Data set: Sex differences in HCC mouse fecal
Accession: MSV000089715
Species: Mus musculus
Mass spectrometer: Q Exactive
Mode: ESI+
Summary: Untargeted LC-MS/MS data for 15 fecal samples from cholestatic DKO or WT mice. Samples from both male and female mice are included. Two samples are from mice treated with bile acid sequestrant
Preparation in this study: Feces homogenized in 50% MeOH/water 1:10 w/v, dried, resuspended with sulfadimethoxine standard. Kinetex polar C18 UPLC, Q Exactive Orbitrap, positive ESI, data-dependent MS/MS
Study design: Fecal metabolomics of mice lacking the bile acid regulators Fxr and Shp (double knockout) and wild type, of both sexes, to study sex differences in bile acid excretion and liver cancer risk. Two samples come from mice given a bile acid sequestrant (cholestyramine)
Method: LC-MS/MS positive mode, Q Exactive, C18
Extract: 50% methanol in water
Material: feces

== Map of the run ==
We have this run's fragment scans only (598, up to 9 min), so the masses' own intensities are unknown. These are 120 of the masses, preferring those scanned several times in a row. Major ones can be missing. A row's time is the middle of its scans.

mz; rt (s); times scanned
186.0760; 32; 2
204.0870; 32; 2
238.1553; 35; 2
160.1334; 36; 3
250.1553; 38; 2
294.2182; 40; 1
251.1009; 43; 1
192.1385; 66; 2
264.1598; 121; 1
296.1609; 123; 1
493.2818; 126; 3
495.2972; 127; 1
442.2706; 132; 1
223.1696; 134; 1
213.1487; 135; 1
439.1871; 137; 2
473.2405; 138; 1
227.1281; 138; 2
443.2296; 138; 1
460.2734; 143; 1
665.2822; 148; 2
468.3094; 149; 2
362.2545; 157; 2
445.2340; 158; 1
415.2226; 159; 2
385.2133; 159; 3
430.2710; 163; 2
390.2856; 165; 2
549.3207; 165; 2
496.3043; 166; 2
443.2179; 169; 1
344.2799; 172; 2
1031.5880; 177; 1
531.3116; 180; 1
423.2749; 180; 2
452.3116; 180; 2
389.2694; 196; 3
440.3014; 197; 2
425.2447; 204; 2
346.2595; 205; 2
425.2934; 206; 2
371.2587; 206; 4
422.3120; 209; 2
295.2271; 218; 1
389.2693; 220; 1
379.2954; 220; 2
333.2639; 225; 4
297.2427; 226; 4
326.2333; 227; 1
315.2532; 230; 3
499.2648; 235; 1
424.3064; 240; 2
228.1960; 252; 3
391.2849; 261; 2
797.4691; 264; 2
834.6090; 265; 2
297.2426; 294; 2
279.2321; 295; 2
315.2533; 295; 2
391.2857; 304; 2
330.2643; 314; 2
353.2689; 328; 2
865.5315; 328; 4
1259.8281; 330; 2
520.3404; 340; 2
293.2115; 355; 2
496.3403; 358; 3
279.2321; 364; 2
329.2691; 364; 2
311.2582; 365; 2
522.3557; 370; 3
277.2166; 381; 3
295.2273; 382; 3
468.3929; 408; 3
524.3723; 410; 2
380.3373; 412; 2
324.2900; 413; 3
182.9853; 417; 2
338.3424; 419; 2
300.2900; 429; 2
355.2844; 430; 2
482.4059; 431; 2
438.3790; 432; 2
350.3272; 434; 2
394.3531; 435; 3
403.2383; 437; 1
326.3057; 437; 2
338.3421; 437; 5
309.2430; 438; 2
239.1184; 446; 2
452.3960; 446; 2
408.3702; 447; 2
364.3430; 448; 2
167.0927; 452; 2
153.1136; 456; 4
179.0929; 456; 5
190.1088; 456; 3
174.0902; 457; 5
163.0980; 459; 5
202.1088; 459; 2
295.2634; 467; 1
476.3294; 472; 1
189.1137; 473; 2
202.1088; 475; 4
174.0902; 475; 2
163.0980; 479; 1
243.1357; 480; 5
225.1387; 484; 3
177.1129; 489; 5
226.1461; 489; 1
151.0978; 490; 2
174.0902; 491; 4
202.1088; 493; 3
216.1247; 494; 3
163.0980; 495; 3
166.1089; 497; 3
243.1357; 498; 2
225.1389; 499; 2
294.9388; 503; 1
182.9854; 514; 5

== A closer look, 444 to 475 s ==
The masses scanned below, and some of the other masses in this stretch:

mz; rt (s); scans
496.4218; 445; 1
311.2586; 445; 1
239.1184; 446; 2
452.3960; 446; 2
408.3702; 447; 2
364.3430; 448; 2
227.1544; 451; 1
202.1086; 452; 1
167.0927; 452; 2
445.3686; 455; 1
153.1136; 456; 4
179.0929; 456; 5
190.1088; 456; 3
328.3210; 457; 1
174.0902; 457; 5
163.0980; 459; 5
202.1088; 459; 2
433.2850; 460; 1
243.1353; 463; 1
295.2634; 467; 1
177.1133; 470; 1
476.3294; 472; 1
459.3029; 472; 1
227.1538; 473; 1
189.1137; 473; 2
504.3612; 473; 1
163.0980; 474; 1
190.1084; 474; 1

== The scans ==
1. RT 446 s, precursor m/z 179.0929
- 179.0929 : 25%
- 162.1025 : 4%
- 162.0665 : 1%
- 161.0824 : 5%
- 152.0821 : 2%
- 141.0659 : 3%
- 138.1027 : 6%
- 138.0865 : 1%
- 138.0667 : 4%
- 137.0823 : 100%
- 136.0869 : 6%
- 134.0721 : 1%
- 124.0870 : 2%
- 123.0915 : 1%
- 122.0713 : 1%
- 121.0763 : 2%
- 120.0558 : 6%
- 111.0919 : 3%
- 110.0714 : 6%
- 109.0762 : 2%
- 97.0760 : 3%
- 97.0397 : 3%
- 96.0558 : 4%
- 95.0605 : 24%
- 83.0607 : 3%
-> Ion formula C8H11N4O+; adduct and structure open.
Assigned peaks:
95.0605 C5H7N2+ (C3H4N2O lost)
110.0714 C5H8N3+ (C3H3NO lost)
120.0558 C6H6N3+ (C2H5NO lost)
136.0869 C7H10N3+ (HNCO lost)
137.0823 C6H9N4+ (C2H2O lost)
161.0824 C8H9N4+ (H2O lost)
179.0929 C8H11N4O+ (precursor)

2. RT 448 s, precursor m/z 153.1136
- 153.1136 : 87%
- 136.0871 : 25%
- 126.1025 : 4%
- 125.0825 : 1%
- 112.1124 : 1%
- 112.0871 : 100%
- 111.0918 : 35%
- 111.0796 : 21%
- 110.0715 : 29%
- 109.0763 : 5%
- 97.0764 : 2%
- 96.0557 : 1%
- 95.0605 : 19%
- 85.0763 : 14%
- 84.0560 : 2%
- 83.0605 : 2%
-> Ion formula C7H13N4+; adduct and structure open.
Assigned peaks:
85.0763 C4H9N2+ (C3H4N2 lost)
95.0605 C5H7N2+ (C2H6N2 lost)
109.0763 C6H9N2+ (CH4N2 lost)
110.0715 C5H8N3+ (C2H5N lost)
111.0918 C6H11N2+ (CH2N2 lost)
112.0871 C5H10N3+ (C2H3N lost)
126.1025 C6H12N3+ (HCN lost)
136.0871 C7H10N3+ (NH3 lost)
153.1136 C7H13N4+ (precursor)

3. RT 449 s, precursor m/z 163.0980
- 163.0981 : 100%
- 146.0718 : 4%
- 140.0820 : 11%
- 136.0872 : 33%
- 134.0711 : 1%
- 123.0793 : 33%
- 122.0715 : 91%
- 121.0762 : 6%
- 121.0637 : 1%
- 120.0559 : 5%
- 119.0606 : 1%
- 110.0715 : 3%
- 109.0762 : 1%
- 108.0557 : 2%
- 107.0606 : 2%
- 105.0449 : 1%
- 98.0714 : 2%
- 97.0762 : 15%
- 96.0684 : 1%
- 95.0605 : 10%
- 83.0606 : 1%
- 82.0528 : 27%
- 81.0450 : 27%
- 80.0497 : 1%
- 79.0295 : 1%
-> Ion formula C8H11N4+; adduct and structure open.
Assigned peaks:
81.0450 C4H5N2+ (C4H6N2 lost)
95.0605 C5H7N2+ (C3H4N2 lost)
97.0762 C5H9N2+ (C3H2N2 lost)
120.0559 C6H6N3+ (C2H5N lost)
121.0762 C7H9N2+ (CH2N2 lost)
122.0715 C6H8N3+ (C2H3N lost)
123.0793 C6H9N3+•
136.0872 C7H10N3+ (HCN lost)
146.0718 C8H8N3+ (NH3 lost)
163.0981 C8H11N4+ (precursor)

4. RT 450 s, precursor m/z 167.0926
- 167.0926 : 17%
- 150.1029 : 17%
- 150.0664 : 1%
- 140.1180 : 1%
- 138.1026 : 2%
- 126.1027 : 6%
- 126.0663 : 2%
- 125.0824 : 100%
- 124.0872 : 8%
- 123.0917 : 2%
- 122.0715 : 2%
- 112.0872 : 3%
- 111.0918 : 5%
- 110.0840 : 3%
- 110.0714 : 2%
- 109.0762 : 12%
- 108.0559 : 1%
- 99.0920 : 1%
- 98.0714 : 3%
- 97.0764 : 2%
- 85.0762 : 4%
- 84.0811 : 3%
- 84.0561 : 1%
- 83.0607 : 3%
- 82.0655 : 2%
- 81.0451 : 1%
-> Ion C7H11N4O+, likely [M+H]+ of C7H10N4O; structure open.
Candidates for C7H10N4O [M+H]+, with the chance of each:
CC(=O)Nc1nc(C)nc(C)n1 (in silico) 9%
CC(=O)Nc1nnc(C)c(C)n1 (in silico) 5%
N-(4-amino-2-methylpyrimidin-5-yl)acetamide, CC(=O)Nc1cnc(C)nc1N 4%
other 82%
Assigned peaks:
109.0762 C6H9N2+ (CH2N2O lost)
111.0918 C6H11N2+ (CN2O lost)
124.0872 C6H10N3+ (HNCO lost)
125.0824 C5H9N4+ (C2H2O lost)
167.0926 C7H11N4O+ (precursor)

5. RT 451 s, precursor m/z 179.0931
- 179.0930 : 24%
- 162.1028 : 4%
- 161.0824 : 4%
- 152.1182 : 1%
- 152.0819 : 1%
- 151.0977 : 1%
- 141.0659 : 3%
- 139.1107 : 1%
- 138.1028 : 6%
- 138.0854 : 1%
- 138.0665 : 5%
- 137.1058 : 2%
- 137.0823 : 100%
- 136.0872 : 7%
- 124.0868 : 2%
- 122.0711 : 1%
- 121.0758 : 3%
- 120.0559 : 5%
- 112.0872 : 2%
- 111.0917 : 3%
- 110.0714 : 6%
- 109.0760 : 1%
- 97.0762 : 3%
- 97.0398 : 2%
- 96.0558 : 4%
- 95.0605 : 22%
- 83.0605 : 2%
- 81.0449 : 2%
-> Ion formula C8H11N4O+; adduct and structure open.
Assigned peaks:
95.0605 C5H7N2+ (C3H4N2O lost)
96.0558 C4H6N3+ (C4H5NO lost)
110.0714 C5H8N3+ (C3H3NO lost)
120.0559 C6H6N3+ (C2H5NO lost)
136.0872 C7H10N3+ (HNCO lost)
137.0823 C6H9N4+ (C2H2O lost)
138.0665 C6H8N3O+ (C2H3N lost)
179.0930 C8H11N4O+ (precursor)

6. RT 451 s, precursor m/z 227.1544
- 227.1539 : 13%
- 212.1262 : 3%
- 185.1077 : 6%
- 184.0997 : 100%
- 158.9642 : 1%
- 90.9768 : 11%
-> Best structure, with high confidence: N-Isopropyl-N-phenyl-p-phenylenediamine, CC(C)Nc1ccc(Nc2ccccc2)cc1 (C15H18N2, [M+H]+).
Candidates for C15H18N2 [M+H]+, with the chance of each:
N-Isopropyl-N-phenyl-p-phenylenediamine, CC(C)Nc1ccc(Nc2ccccc2)cc1 98%
other 2%
Assigned peaks:
184.0997 C12H12N2+•
185.1077 C12H13N2+ (C3H6 lost)
227.1539 C15H19N2+ (precursor)

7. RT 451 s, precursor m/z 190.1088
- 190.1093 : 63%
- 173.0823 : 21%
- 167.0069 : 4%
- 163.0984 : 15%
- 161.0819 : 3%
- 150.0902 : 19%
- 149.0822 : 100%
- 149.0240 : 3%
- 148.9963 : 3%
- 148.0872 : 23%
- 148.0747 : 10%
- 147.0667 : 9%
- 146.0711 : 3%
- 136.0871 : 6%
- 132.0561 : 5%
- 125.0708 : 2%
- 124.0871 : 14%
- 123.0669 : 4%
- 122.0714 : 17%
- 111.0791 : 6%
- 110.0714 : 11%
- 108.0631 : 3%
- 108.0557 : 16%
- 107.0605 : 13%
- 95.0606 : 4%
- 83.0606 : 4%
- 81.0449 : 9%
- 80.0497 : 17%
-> Ion formula C9H12N5+; adduct and structure open.
Assigned peaks:
80.0497 C5H6N+ (C4H6N4 lost)
81.0449 C4H5N2+ (C5H7N3 lost)
107.0605 C6H7N2+ (C3H5N3 lost)
108.0557 C5H6N3+ (C4H6N2 lost)
110.0714 C5H8N3+ (C4H4N2 lost)
122.0714 C6H8N3+ (C3H4N2 lost)
123.0669 C5H7N4+ (C4H5N lost)
124.0871 C6H10N3+ (C3H2N2 lost)
132.0561 C7H6N3+ (C2H6N2 lost)
136.0871 C7H10N3+ (C2H2N2 lost)
147.0667 C7H7N4+ (C2H5N lost)
148.0747 C7H8N4+•
148.0872 C8H10N3+ (CH2N2 lost)
149.0822 C7H9N4+ (C2H3N lost)
150.0902 C7H10N4+•
163.0984 C8H11N4+ (HCN lost)
173.0823 C9H9N4+ (NH3 lost)
190.1093 C9H12N5+ (precursor)

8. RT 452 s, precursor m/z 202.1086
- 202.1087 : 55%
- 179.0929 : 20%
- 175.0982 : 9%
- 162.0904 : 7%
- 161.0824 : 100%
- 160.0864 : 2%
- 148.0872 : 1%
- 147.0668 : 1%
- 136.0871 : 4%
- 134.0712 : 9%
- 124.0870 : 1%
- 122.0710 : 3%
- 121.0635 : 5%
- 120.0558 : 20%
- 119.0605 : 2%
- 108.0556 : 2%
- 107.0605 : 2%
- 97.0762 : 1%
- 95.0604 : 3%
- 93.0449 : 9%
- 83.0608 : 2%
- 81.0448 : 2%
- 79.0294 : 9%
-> Ion formula C10H12N5+; adduct and structure open.
Assigned peaks:
79.0294 C4H3N2+ (C6H9N3 lost)
93.0449 C5H5N2+ (C5H7N3 lost)
120.0558 C6H6N3+ (C4H6N2 lost)
134.0712 C7H8N3+ (C3H4N2 lost)
161.0824 C8H9N4+ (C2H3N lost)
175.0982 C9H11N4+ (HCN lost)
202.1087 C10H12N5+ (precursor)

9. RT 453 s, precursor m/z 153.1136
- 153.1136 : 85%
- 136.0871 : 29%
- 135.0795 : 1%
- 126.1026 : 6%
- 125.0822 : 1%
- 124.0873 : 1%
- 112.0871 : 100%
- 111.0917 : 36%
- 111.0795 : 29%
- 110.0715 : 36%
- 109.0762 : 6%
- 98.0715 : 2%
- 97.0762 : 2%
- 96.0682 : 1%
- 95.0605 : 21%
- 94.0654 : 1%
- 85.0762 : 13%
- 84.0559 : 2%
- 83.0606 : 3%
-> Ion formula C7H13N4+; adduct and structure open.
Assigned peaks:
85.0762 C4H9N2+ (C3H4N2 lost)
95.0605 C5H7N2+ (C2H6N2 lost)
109.0762 C6H9N2+ (CH4N2 lost)
110.0715 C5H8N3+ (C2H5N lost)
111.0917 C6H11N2+ (CH2N2 lost)
112.0871 C5H10N3+ (C2H3N lost)
126.1026 C6H12N3+ (HCN lost)
136.0871 C7H10N3+ (NH3 lost)
153.1136 C7H13N4+ (precursor)

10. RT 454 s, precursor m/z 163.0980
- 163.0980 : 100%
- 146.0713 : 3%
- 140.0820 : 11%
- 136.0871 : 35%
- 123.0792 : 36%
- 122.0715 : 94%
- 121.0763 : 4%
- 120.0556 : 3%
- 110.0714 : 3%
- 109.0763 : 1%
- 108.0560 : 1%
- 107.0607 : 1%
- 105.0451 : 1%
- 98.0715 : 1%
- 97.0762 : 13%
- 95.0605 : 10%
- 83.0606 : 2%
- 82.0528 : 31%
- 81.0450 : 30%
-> Ion formula C8H11N4+; adduct and structure open.
Assigned peaks:
81.0450 C4H5N2+ (C4H6N2 lost)
95.0605 C5H7N2+ (C3H4N2 lost)
97.0762 C5H9N2+ (C3H2N2 lost)
121.0763 C7H9N2+ (CH2N2 lost)
122.0715 C6H8N3+ (C2H3N lost)
123.0792 C6H9N3+•
136.0871 C7H10N3+ (HCN lost)
163.0980 C8H11N4+ (precursor)

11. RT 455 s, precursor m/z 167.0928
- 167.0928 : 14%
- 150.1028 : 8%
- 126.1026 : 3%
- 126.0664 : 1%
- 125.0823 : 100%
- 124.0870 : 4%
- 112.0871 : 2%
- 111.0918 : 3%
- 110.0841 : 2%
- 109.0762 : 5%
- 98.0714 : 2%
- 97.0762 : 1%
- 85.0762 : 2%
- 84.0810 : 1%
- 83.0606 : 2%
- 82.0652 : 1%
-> Ion C7H11N4O+, likely [M+H]+ of C7H10N4O; structure open. Likely class: Organonitrogen compounds.
Candidates for C7H10N4O [M+H]+, with the chance of each:
CC(=O)Nc1nc(C)nc(C)n1 (in silico) 6%
CC(=O)Nc1nnc(C)c(C)n1 (in silico) 5%
N-[6-(methylamino)pyrimidin-4-yl]acetamide, CNc1cc(NC(C)=O)ncn1 4%
other 85%
Assigned peaks:
109.0762 C6H9N2+ (CH2N2O lost)
124.0870 C6H10N3+ (HNCO lost)
125.0823 C5H9N4+ (C2H2O lost)
167.0928 C7H11N4O+ (precursor)

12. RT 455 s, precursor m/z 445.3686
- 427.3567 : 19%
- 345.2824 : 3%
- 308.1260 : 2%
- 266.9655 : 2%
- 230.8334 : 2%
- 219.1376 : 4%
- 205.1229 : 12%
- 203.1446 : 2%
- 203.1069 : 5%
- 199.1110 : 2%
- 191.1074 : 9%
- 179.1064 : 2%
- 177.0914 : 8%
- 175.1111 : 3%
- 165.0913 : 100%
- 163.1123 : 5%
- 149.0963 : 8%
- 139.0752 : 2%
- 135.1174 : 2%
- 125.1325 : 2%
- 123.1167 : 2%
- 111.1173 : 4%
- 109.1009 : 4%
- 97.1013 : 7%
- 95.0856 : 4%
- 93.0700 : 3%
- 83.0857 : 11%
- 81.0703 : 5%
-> Ion formula C29H49O3+; adduct and structure open. Likely class: Prenol lipids.
Assigned peaks:
81.0703 C6H9+
83.0857 C6H11+
95.0856 C7H11+
97.1013 C7H13+
149.0963 C10H13O+
163.1123 C11H15O+
165.0913 C10H13O2+
177.0914 C11H13O2+
191.1074 C12H15O2+
203.1069 C13H15O2+
205.1229 C13H17O2+
427.3567 C29H47O2+ (H2O lost)

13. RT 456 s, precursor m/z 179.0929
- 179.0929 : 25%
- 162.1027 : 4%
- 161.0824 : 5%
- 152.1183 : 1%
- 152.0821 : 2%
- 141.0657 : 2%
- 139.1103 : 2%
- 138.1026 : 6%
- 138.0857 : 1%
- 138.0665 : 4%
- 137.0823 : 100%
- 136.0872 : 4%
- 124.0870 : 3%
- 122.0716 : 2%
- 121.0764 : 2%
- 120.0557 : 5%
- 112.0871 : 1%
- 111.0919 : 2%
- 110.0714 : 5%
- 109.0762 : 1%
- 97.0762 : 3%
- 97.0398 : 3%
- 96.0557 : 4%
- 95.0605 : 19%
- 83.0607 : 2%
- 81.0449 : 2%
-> Ion formula C8H11N4O+; adduct and structure open.
Assigned peaks:
95.0605 C5H7N2+ (C3H4N2O lost)
110.0714 C5H8N3+ (C3H3NO lost)
120.0557 C6H6N3+ (C2H5NO lost)
136.0872 C7H10N3+ (HNCO lost)
137.0823 C6H9N4+ (C2H2O lost)
138.0665 C6H8N3O+ (C2H3N lost)
161.0824 C8H9N4+ (H2O lost)
179.0929 C8H11N4O+ (precursor)

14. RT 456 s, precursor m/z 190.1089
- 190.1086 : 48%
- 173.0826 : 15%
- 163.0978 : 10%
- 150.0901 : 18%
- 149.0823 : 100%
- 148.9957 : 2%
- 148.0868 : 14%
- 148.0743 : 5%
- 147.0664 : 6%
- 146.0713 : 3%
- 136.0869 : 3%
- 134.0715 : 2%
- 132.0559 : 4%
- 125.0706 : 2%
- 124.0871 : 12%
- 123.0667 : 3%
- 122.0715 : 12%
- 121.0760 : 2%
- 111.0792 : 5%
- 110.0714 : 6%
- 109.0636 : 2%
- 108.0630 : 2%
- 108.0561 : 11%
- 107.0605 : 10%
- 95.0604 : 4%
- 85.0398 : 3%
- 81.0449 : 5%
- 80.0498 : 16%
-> Ion formula C9H12N5+; adduct and structure open.
Assigned peaks:
80.0498 C5H6N+ (C4H6N4 lost)
81.0449 C4H5N2+ (C5H7N3 lost)
95.0604 C5H7N2+ (C4H5N3 lost)
107.0605 C6H7N2+ (C3H5N3 lost)
108.0561 C5H6N3+ (C4H6N2 lost)
110.0714 C5H8N3+ (C4H4N2 lost)
122.0715 C6H8N3+ (C3H4N2 lost)
124.0871 C6H10N3+ (C3H2N2 lost)
132.0559 C7H6N3+ (C2H6N2 lost)
147.0664 C7H7N4+ (C2H5N lost)
148.0868 C8H10N3+ (CH2N2 lost)
149.0823 C7H9N4+ (C2H3N lost)
150.0901 C7H10N4+•
163.0978 C8H11N4+ (HCN lost)
173.0826 C9H9N4+ (NH3 lost)
190.1086 C9H12N5+ (precursor)

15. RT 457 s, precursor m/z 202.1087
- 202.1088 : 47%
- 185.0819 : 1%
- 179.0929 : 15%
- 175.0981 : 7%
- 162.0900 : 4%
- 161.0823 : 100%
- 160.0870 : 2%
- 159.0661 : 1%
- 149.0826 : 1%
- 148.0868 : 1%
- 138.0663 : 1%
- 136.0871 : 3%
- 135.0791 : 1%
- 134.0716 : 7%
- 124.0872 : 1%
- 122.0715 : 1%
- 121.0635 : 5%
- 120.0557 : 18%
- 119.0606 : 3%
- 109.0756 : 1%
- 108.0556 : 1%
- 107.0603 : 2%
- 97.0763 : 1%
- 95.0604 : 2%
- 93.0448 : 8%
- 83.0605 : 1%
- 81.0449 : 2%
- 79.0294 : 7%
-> Ion formula C10H12N5+; adduct and structure open.
Assigned peaks:
79.0294 C4H3N2+ (C6H9N3 lost)
93.0448 C5H5N2+ (C5H7N3 lost)
120.0557 C6H6N3+ (C4H6N2 lost)
134.0716 C7H8N3+ (C3H4N2 lost)
161.0823 C8H9N4+ (C2H3N lost)
175.0981 C9H11N4+ (HCN lost)
202.1088 C10H12N5+ (precursor)

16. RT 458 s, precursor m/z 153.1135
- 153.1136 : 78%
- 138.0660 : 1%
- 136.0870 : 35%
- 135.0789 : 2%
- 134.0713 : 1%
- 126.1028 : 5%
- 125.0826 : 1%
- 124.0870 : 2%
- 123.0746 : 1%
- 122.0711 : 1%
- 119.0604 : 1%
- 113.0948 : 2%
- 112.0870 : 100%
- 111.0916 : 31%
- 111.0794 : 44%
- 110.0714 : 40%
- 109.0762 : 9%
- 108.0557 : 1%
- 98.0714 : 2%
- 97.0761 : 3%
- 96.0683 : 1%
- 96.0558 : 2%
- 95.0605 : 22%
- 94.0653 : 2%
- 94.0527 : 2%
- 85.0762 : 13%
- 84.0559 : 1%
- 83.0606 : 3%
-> Ion formula C7H13N4+; adduct and structure open.
Assigned peaks:
85.0762 C4H9N2+ (C3H4N2 lost)
95.0605 C5H7N2+ (C2H6N2 lost)
109.0762 C6H9N2+ (CH4N2 lost)
110.0714 C5H8N3+ (C2H5N lost)
111.0916 C6H11N2+ (CH2N2 lost)
112.0870 C5H10N3+ (C2H3N lost)
126.1028 C6H12N3+ (HCN lost)
136.0870 C7H10N3+ (NH3 lost)
153.1136 C7H13N4+ (precursor)

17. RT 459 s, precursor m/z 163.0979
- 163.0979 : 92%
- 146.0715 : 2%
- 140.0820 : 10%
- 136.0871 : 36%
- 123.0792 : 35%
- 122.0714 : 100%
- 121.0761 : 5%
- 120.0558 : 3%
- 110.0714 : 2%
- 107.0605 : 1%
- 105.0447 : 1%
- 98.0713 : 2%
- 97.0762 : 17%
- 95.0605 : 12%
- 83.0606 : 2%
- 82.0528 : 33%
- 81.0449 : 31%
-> Ion formula C8H11N4+; adduct and structure open.
Assigned peaks:
81.0449 C4H5N2+ (C4H6N2 lost)
95.0605 C5H7N2+ (C3H4N2 lost)
97.0762 C5H9N2+ (C3H2N2 lost)
121.0761 C7H9N2+ (CH2N2 lost)
122.0714 C6H8N3+ (C2H3N lost)
123.0792 C6H9N3+•
136.0871 C7H10N3+ (HCN lost)
163.0979 C8H11N4+ (precursor)

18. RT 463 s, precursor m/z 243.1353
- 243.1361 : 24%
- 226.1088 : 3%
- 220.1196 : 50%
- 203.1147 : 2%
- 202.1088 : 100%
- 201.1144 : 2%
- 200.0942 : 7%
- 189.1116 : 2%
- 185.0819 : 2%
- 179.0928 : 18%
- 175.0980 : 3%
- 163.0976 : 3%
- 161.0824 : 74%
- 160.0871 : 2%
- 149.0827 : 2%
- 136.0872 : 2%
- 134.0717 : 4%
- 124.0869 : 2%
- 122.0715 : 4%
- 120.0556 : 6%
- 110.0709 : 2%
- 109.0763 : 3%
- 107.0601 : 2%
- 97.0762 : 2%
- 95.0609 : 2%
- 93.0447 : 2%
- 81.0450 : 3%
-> Ion formula C12H15N6+; adduct and structure open. Another ion of the same compound would help confirm this.
Assigned peaks:
120.0556 C6H6N3+ (C6H9N3 lost)
161.0824 C8H9N4+ (C4H6N2 lost)
200.0942 C10H10N5+ (C2H5N lost)
202.1088 C10H12N5+ (C2H3N lost)
243.1361 C12H15N6+ (precursor)

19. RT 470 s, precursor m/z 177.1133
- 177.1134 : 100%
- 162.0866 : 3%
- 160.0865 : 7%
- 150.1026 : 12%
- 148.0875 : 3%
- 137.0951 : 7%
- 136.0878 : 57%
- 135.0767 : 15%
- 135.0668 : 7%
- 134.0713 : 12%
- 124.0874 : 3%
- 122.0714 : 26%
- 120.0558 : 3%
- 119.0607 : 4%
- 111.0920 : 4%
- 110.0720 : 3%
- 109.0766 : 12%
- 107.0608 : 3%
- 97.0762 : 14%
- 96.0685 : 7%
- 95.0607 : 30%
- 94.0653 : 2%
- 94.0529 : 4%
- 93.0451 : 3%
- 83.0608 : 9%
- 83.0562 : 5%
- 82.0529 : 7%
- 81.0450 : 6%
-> Ion formula C9H13N4+; adduct and structure open.
Assigned peaks:
81.0450 C4H5N2+ (C5H8N2 lost)
83.0608 C4H7N2+ (C5H6N2 lost)
93.0451 C5H5N2+ (C4H8N2 lost)
95.0607 C5H7N2+ (C4H6N2 lost)
97.0762 C5H9N2+ (C4H4N2 lost)
107.0608 C6H7N2+ (C3H6N2 lost)
109.0766 C6H9N2+ (C3H4N2 lost)
110.0720 C5H8N3+ (C4H5N lost)
111.0920 C6H11N2+ (C3H2N2 lost)
119.0607 C7H7N2+ (C2H6N2 lost)
120.0558 C6H6N3+ (C3H7N lost)
122.0714 C6H8N3+ (C3H5N lost)
124.0874 C6H10N3+ (C3H3N lost)
134.0713 C7H8N3+ (C2H5N lost)
135.0668 C6H7N4+ (C3H6 lost)
136.0878 C7H10N3+ (C2H3N lost)
137.0951 C7H11N3+•
148.0875 C8H10N3+ (CH3N lost)
150.1026 C8H12N3+ (HCN lost)
160.0865 C9H10N3+ (NH3 lost)
177.1134 C9H13N4+ (precursor)

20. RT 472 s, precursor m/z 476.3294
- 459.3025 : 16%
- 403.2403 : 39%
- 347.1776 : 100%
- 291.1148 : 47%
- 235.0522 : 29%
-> [M+NH4]+ of C28H43O3P; best candidate, uncertain: bis(2,4-ditert-butylphenyl) hydrogen phosphite, CC(C)(C)c1ccc(OP(O)Oc2ccc(C(C)(C)C)cc2C(C)(C)C)c(C(C)(C)C)c1.
Candidates for C28H43O3P [M+NH4]+, with the chance of each:
bis(2,4-ditert-butylphenyl) hydrogen phosphite, CC(C)(C)c1ccc(OP(O)Oc2ccc(C(C)(C)C)cc2C(C)(C)C)c(C(C)(C)C)c1 57%
other 43%
Assigned peaks:
235.0522 C12H12O3P+
291.1148 C16H20O3P+ (C12H27N lost)
347.1776 C20H28O3P+ (C8H19N lost)
403.2403 C24H36O3P+ (C4H11N lost)
459.3025 C28H44O3P+ (NH3 lost)

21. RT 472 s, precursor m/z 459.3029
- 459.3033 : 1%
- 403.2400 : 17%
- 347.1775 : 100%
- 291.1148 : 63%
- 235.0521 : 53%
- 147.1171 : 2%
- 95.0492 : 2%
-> Comes out with scan 20, and together they fit one molecule, C28H43O3P, as [M+NH4]+ there and [M+H]+ here. The ion is then C28H44O3P+.
Assigned peaks:
235.0521 C12H12O3P+
291.1148 C16H20O3P+ (C12H24 lost)
347.1775 C20H28O3P+ (C8H16 lost)
403.2400 C24H36O3P+ (C4H8 lost)
459.3033 C28H44O3P+ (precursor)

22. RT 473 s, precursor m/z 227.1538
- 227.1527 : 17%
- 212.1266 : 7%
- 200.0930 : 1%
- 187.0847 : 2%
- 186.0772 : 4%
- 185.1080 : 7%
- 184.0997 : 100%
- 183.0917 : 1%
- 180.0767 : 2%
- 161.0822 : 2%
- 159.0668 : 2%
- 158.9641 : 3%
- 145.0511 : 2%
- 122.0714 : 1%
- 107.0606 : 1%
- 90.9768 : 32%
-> Best structure, with high confidence: N-Isopropyl-N-phenyl-p-phenylenediamine, CC(C)Nc1ccc(Nc2ccccc2)cc1 (C15H18N2, [M+H]+). Likely class: Organonitrogen compounds.
Candidates for C15H18N2 [M+H]+, with the chance of each:
N-Isopropyl-N-phenyl-p-phenylenediamine, CC(C)Nc1ccc(Nc2ccccc2)cc1 99%
other 1%
Assigned peaks:
184.0997 C12H12N2+•
185.1080 C12H13N2+ (C3H6 lost)
227.1527 C15H19N2+ (precursor)

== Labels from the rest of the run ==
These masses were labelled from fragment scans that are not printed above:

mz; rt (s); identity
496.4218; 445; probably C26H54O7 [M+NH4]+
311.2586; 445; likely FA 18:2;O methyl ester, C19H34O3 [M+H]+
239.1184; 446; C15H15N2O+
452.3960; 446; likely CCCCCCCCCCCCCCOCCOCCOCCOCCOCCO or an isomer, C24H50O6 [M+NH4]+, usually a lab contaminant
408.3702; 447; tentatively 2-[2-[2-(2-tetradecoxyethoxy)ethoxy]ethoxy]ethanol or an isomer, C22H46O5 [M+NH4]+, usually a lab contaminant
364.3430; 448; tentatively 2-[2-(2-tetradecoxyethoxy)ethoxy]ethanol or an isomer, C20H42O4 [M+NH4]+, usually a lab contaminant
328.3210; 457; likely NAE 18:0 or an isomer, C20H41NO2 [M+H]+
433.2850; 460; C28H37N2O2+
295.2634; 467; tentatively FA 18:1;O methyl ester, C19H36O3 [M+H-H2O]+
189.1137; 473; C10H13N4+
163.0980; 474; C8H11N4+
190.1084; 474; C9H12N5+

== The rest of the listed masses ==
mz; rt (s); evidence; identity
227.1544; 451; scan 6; N-Isopropyl-N-phenyl-p-phenylenediamine, C15H18N2 [M+H]+, usually a lab contaminant
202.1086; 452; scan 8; C10H12N5+
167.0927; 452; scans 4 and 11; probably C7H10N4O [M+H]+
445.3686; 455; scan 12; C29H49O3+
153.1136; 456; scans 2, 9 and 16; C7H13N4+
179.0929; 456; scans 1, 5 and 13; C8H11N4O+
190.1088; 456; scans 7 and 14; C9H12N5+
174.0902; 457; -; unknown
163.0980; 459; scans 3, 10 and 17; C8H11N4+
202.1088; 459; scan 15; C10H12N5+
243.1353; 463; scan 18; probably C12H15N6+
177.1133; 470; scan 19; C9H13N4+
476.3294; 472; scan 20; tentatively bis(2,4-ditert-butylphenyl) hydrogen phosphite, C28H43O3P [M+NH4]+, usually a lab contaminant
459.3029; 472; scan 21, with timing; probably [M+H]+ of the molecule that gives 476.3294 (C28H43O3P), usually a lab contaminant
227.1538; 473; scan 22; N-Isopropyl-N-phenyl-p-phenylenediamine, C15H18N2 [M+H]+, usually a lab contaminant
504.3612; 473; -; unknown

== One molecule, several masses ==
- At 472 s, 2 masses probably come from one molecule, tentatively bis(2,4-ditert-butylphenyl) hydrogen phosphite (C28H43O3P), usually a lab contaminant: 476.3294 [M+NH4]+ and 459.3029 [M+H]+.